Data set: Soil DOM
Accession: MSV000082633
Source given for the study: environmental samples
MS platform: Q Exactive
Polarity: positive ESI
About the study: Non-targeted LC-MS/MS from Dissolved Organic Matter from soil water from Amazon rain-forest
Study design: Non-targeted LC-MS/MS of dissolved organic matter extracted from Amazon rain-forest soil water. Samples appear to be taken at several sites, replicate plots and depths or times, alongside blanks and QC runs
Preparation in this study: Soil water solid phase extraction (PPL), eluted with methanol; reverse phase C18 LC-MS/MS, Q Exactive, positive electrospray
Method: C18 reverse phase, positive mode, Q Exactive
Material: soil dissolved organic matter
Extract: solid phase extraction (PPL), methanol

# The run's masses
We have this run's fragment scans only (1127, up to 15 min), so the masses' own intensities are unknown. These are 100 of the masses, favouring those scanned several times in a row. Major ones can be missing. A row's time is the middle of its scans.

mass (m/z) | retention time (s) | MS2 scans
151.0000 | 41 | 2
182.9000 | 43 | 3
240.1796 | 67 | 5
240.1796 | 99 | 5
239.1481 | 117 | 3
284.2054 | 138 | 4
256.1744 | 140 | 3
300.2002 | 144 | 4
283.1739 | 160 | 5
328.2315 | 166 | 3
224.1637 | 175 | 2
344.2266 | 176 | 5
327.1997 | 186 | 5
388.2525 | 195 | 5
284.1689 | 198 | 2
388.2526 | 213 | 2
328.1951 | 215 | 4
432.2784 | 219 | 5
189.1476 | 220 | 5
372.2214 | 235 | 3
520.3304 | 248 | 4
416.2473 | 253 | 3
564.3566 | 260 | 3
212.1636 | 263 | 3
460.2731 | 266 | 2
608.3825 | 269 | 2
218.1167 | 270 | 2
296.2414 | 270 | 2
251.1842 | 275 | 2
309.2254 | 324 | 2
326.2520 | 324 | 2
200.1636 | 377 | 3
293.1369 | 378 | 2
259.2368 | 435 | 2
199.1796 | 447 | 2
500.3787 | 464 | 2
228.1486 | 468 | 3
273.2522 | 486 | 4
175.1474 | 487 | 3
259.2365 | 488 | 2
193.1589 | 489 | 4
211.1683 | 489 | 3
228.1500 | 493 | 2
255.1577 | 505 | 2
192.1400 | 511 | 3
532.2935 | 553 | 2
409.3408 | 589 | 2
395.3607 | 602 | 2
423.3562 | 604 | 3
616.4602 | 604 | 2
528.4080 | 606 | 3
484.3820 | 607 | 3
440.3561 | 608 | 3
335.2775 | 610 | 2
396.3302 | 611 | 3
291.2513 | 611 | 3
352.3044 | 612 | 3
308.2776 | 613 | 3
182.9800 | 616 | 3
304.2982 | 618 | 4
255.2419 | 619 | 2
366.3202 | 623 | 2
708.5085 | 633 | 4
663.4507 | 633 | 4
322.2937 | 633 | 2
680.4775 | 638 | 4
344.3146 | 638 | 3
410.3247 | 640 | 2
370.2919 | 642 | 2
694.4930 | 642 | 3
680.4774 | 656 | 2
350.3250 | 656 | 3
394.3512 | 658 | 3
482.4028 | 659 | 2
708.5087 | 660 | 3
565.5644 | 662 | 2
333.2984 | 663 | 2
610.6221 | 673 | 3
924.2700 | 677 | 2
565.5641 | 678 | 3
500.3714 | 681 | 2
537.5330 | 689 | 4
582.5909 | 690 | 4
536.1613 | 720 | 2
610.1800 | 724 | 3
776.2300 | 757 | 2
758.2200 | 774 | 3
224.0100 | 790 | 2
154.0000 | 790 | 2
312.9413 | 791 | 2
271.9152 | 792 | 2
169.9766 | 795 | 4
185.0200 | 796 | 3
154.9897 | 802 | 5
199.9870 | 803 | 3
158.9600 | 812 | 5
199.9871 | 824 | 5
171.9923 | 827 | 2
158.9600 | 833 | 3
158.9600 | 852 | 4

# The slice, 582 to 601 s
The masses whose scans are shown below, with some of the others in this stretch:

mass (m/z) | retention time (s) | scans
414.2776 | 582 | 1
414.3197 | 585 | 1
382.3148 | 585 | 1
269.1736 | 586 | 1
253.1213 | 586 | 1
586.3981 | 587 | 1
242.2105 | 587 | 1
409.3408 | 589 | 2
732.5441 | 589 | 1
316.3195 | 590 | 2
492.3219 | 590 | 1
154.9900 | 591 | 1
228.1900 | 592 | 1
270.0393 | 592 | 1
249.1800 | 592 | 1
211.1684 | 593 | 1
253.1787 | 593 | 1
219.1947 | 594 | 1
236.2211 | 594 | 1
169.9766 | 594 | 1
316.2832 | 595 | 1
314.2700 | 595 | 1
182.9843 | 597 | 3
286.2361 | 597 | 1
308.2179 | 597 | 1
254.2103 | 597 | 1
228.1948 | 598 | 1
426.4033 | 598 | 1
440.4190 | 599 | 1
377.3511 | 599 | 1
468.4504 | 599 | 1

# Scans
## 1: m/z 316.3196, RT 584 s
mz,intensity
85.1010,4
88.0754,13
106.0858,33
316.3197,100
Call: Ion formula C19H42NO2+; adduct and structure open.
Annotated peaks: m/z 85.1010 C6H13+ | m/z 316.3197 C19H42NO2+ (precursor)

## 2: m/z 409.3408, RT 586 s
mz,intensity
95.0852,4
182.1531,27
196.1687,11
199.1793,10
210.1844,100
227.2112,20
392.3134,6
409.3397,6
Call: Ion formula C24H45N2O3+; adduct and structure open.
Annotated peaks: m/z 95.0852 C7H11+ | m/z 182.1531 C11H20NO+ | m/z 196.1687 C12H22NO+ | m/z 199.1793 C11H23N2O+ | m/z 210.1844 C13H24NO+ | m/z 227.2112 C13H27N2O+ | m/z 392.3134 C24H42NO3+ | m/z 409.3397 C24H45N2O3+ (precursor)

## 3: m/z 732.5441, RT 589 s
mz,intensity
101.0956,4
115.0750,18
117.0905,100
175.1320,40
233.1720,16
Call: [M+NH4]+ of C36H74O13, probably PPG (12), CC(O)COC(C)COC(C)COC(C)COC(C)COC(C)COC(C)COC(C)COC(C)COC(C)COC(C)COC(C)CO.
Candidates for C36H74O13 [M+NH4]+, with the chance of each: PPG (12), CC(O)COC(C)COC(C)COC(C)COC(C)COC(C)COC(C)COC(C)COC(C)COC(C)COC(C)COC(C)CO 0.89 | other 0.11
Annotated peaks: m/z 101.0956 C6H13O+ | m/z 115.0750 C6H11O2+ | m/z 117.0905 C6H13O2+ | m/z 175.1320 C9H19O3+

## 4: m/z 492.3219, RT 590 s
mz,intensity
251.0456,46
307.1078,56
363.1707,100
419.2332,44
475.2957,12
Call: [M+NH4]+ of C28H43O4P; best candidate, uncertain: bis(2,4-ditert-butylphenyl) hydrogen phosphate, CC(C)(C)c1ccc(OP(=O)(O)Oc2ccc(C(C)(C)C)cc2C(C)(C)C)c(C(C)(C)C)c1. Likely class: Organic phosphoric acids and derivatives.
Candidates for C28H43O4P [M+NH4]+, with the chance of each: bis(2,4-ditert-butylphenyl) hydrogen phosphate, CC(C)(C)c1ccc(OP(=O)(O)Oc2ccc(C(C)(C)C)cc2C(C)(C)C)c(C(C)(C)C)c1 0.64 | bis(2,6-ditert-butylphenyl) hydrogen phosphate, CC(C)(C)c1cccc(C(C)(C)C)c1OP(=O)(O)Oc1c(C(C)(C)C)cccc1C(C)(C)C 0.04 | bis(3,5-ditert-butylphenyl) hydrogen phosphate, CC(C)(C)c1cc(OP(=O)(O)Oc2cc(C(C)(C)C)cc(C(C)(C)C)c2)cc(C(C)(C)C)c1 0.03 | other 0.29
Annotated peaks: m/z 251.0456 C12H12O4P+ | m/z 307.1078 C16H20O4P+ | m/z 363.1707 C20H28O4P+ | m/z 419.2332 C24H36O4P+ | m/z 475.2957 C28H44O4P+

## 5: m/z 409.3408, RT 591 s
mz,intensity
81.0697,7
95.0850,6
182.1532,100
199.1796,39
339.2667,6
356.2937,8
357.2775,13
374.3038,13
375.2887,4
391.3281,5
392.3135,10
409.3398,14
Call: Ion formula C24H45N2O3+; adduct and structure open.
Annotated peaks: m/z 81.0697 C6H9+ | m/z 95.0850 C7H11+ | m/z 182.1532 C11H20NO+ | m/z 199.1796 C11H23N2O+ | m/z 356.2937 C24H38NO+ | m/z 374.3038 C24H40NO2+ | m/z 392.3135 C24H42NO3+ | m/z 409.3398 C24H45N2O3+ (precursor)

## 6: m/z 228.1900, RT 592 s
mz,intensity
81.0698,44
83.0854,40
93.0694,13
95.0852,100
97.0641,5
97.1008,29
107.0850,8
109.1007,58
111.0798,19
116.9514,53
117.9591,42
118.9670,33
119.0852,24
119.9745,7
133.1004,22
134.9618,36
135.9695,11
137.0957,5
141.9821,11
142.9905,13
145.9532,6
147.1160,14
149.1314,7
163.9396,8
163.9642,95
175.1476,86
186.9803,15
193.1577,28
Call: Unknown.

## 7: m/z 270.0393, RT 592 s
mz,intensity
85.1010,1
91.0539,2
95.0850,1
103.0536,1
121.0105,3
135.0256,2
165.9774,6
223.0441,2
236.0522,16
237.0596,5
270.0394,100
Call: Ion C15H12NS2+, likely [M+H]+ of C15H11NS2; structure open. Likely class: Benzothiazoles.
Annotated peaks: m/z 91.0539 C7H7+ | m/z 103.0536 C8H7+ | m/z 121.0105 C7H5S+ | m/z 135.0256 C8H7S+ | m/z 165.9774 C7H4NS2+ | m/z 223.0441 C14H9NS+• | m/z 236.0522 C15H10NS+ | m/z 237.0596 C15H11NS+• | m/z 270.0394 C15H12NS2+ (precursor)

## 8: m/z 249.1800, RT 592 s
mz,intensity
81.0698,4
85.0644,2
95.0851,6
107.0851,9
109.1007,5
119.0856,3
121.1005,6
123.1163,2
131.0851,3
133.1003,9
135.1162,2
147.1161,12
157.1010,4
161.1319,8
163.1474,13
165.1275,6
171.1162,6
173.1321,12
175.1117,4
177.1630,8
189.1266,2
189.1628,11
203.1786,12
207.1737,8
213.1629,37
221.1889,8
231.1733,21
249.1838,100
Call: Not annotated.

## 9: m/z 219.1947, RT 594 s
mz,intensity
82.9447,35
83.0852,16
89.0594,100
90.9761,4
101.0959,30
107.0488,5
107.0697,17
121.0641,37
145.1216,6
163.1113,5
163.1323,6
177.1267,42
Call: Ion C12H27O3+, likely [M+H]+ of C12H26O3; structure open.
Annotated peaks: m/z 83.0852 C6H11+ | m/z 101.0959 C6H13O+ | m/z 107.0697 C4H11O3+ | m/z 145.1216 C8H17O2+ | m/z 163.1323 C8H19O3+

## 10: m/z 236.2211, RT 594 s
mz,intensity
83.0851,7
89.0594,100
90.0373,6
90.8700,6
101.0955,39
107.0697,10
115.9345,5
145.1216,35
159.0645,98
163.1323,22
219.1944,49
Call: Appears at about the same time as scan 9, and the two masses fit one molecule, C12H26O3, as [M+H]+ there and [M+NH4]+ here. [M+NH4]+ of C12H26O3, probably 1-[2-(2-butoxyethoxy)ethoxy]butane, CCCCOCCOCCOCCCC. Likely class: Organooxygen compounds.
Candidates for C12H26O3 [M+NH4]+, with the chance of each: 1-[2-(2-butoxyethoxy)ethoxy]butane, CCCCOCCOCCOCCCC 0.78 | other 0.22
Annotated peaks: m/z 83.0851 C6H11+ | m/z 101.0955 C6H13O+ | m/z 107.0697 C4H11O3+ | m/z 163.1323 C8H19O3+ | m/z 219.1944 C12H27O3+

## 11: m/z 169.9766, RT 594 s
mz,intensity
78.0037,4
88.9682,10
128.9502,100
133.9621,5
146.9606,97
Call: Likely inorganic or metal-containing ion.

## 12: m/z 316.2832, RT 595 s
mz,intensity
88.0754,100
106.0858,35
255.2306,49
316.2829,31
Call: Likely N,N-bis(2-hydroxyethyl)tetradecanamide, CCCCCCCCCCCCCC(=O)N(CCO)CCO or a close isomer (C18H37NO3, [M+H]+).
Annotated peaks: m/z 88.0754 C4H10NO+ | m/z 106.0858 C4H12NO2+ | m/z 255.2306 C16H31O2+ | m/z 316.2829 C18H38NO3+ (precursor)

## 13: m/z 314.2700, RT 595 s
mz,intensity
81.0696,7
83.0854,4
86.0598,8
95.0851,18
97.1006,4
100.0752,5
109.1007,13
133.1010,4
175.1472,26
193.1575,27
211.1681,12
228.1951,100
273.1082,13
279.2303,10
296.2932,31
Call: Fragments with one fitting formula: 109.1007 C8H13+, 95.0851 C7H11+, 86.0598 C4H8NO+, 81.0696 C6H9+.

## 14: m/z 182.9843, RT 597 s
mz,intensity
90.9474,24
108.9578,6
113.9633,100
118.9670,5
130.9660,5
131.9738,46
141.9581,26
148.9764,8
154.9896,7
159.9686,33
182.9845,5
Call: Reads as iron adduct ion (FeC5H7N2O2+).

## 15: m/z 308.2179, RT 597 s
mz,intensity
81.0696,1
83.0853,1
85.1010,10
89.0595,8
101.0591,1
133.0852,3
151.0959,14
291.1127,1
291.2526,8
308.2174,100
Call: Ion C16H31NNaO3+, likely [M+Na]+ of C16H31NO3; structure open. This ion alone may not settle the call.
Annotated peaks: m/z 81.0696 C6H9+ | m/z 83.0853 C6H11+ | m/z 85.1010 C6H13+ | m/z 101.0591 C5H9O2+ | m/z 308.2174 C16H31NNaO3+ (precursor)

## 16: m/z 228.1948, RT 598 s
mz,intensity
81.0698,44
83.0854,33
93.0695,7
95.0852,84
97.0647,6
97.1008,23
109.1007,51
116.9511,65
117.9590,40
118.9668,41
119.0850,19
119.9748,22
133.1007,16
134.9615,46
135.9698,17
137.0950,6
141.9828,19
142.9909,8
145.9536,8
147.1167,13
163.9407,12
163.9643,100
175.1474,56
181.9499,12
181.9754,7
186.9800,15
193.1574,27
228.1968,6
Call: Ion formula C13H26NO2+; adduct and structure open.

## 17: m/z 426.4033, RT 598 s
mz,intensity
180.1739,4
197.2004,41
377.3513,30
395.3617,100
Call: Tentative formulas, best first: C25H52N3O2+, score 0.60. The first would be C25H51N3O2 as [M+H]+. If C25H52N3O2+: assigned product ions: 395.3617 C24H47N2O2+, 377.3513 C24H45N2O+, 197.2004 C12H25N2+, 180.1739 C12H22N+. Losses from the precursor: CH5N to 395.3617.

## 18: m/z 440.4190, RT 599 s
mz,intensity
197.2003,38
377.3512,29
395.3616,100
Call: Tentative formulas, best first: C26H54N3O2+, score 0.85. The first would be C26H53N3O2 as [M+H]+. If C26H54N3O2+: fragment formulas: 395.3616 C24H47N2O2+, 377.3512 C24H45N2O+, 197.2003 C12H25N2+. Losses from the precursor: C2H7N to 395.3616.

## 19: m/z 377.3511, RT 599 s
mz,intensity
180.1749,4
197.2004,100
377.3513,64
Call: Ion formula probably C24H45N2O+.
Candidates for C24H44N2O [M+H]+, with the chance of each: CCC1CCC(C(=O)N2CCC(CCC3CCN(C(C)C)CC3)CC2)CC1 0.11 | other 0.89
Annotated peaks: m/z 180.1749 C12H22N+ | m/z 197.2004 C12H25N2+ | m/z 377.3513 C24H45N2O+ (precursor)

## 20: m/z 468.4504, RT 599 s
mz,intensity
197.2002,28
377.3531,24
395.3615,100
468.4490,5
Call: Tentative formulas, best first: C28H58N3O2+, score 0.43.

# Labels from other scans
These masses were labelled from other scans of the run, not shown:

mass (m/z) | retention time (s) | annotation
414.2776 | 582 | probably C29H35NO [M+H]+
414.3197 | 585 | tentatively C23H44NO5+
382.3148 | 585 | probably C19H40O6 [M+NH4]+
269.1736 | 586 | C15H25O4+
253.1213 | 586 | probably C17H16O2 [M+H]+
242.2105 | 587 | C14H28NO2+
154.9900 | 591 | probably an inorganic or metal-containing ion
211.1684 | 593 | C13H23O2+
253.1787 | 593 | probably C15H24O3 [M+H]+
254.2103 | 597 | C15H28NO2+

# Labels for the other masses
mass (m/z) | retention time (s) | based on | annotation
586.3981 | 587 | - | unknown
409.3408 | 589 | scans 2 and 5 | C24H45N2O3+
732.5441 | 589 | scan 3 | likely PPG (12), C36H74O13 [M+NH4]+, usually a lab contaminant
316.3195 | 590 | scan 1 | C19H42NO2+
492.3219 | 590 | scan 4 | tentatively bis(2,4-ditert-butylphenyl) hydrogen phosphate, C28H43O4P [M+NH4]+, usually a lab contaminant
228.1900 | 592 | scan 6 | unknown
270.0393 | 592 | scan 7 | probably C15H11NS2 [M+H]+
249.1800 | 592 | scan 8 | unknown
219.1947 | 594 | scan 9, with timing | probably [M+H]+ of the molecule that gives 236.2211 (likely 1-[2-(2-butoxyethoxy)ethoxy]butane), usually a lab contaminant
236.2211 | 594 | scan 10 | likely 1-[2-(2-butoxyethoxy)ethoxy]butane, C12H26O3 [M+NH4]+, usually a lab contaminant
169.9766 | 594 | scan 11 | probably an inorganic or metal-containing ion
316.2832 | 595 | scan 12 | likely N,N-bis(2-hydroxyethyl)tetradecanamide or an isomer, C18H37NO3 [M+H]+, usually a lab contaminant
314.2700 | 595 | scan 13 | unknown
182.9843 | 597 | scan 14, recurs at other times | probably an iron adduct ion (perhaps background, or a peak's tail)
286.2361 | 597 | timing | probably [M+H]+ of the molecule that gives 308.2179 (C16H31NO3)
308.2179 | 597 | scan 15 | probably C16H31NO3 [M+Na]+
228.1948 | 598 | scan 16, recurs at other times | probably C13H26NO2+ (perhaps background, or a peak's tail)
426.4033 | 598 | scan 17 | unknown
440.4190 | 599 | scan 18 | unknown
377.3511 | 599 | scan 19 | tentatively C24H45N2O+
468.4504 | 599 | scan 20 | unknown

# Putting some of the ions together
- At 594 s, 2 masses probably come from one molecule, likely 1-[2-(2-butoxyethoxy)ethoxy]butane (C12H26O3), usually a lab contaminant: 236.2211 [M+NH4]+ and 219.1947 [M+H]+.
- At 597 s, 2 masses probably come from one molecule, C16H31NO3: 308.2179 [M+Na]+ and 286.2361 [M+H]+.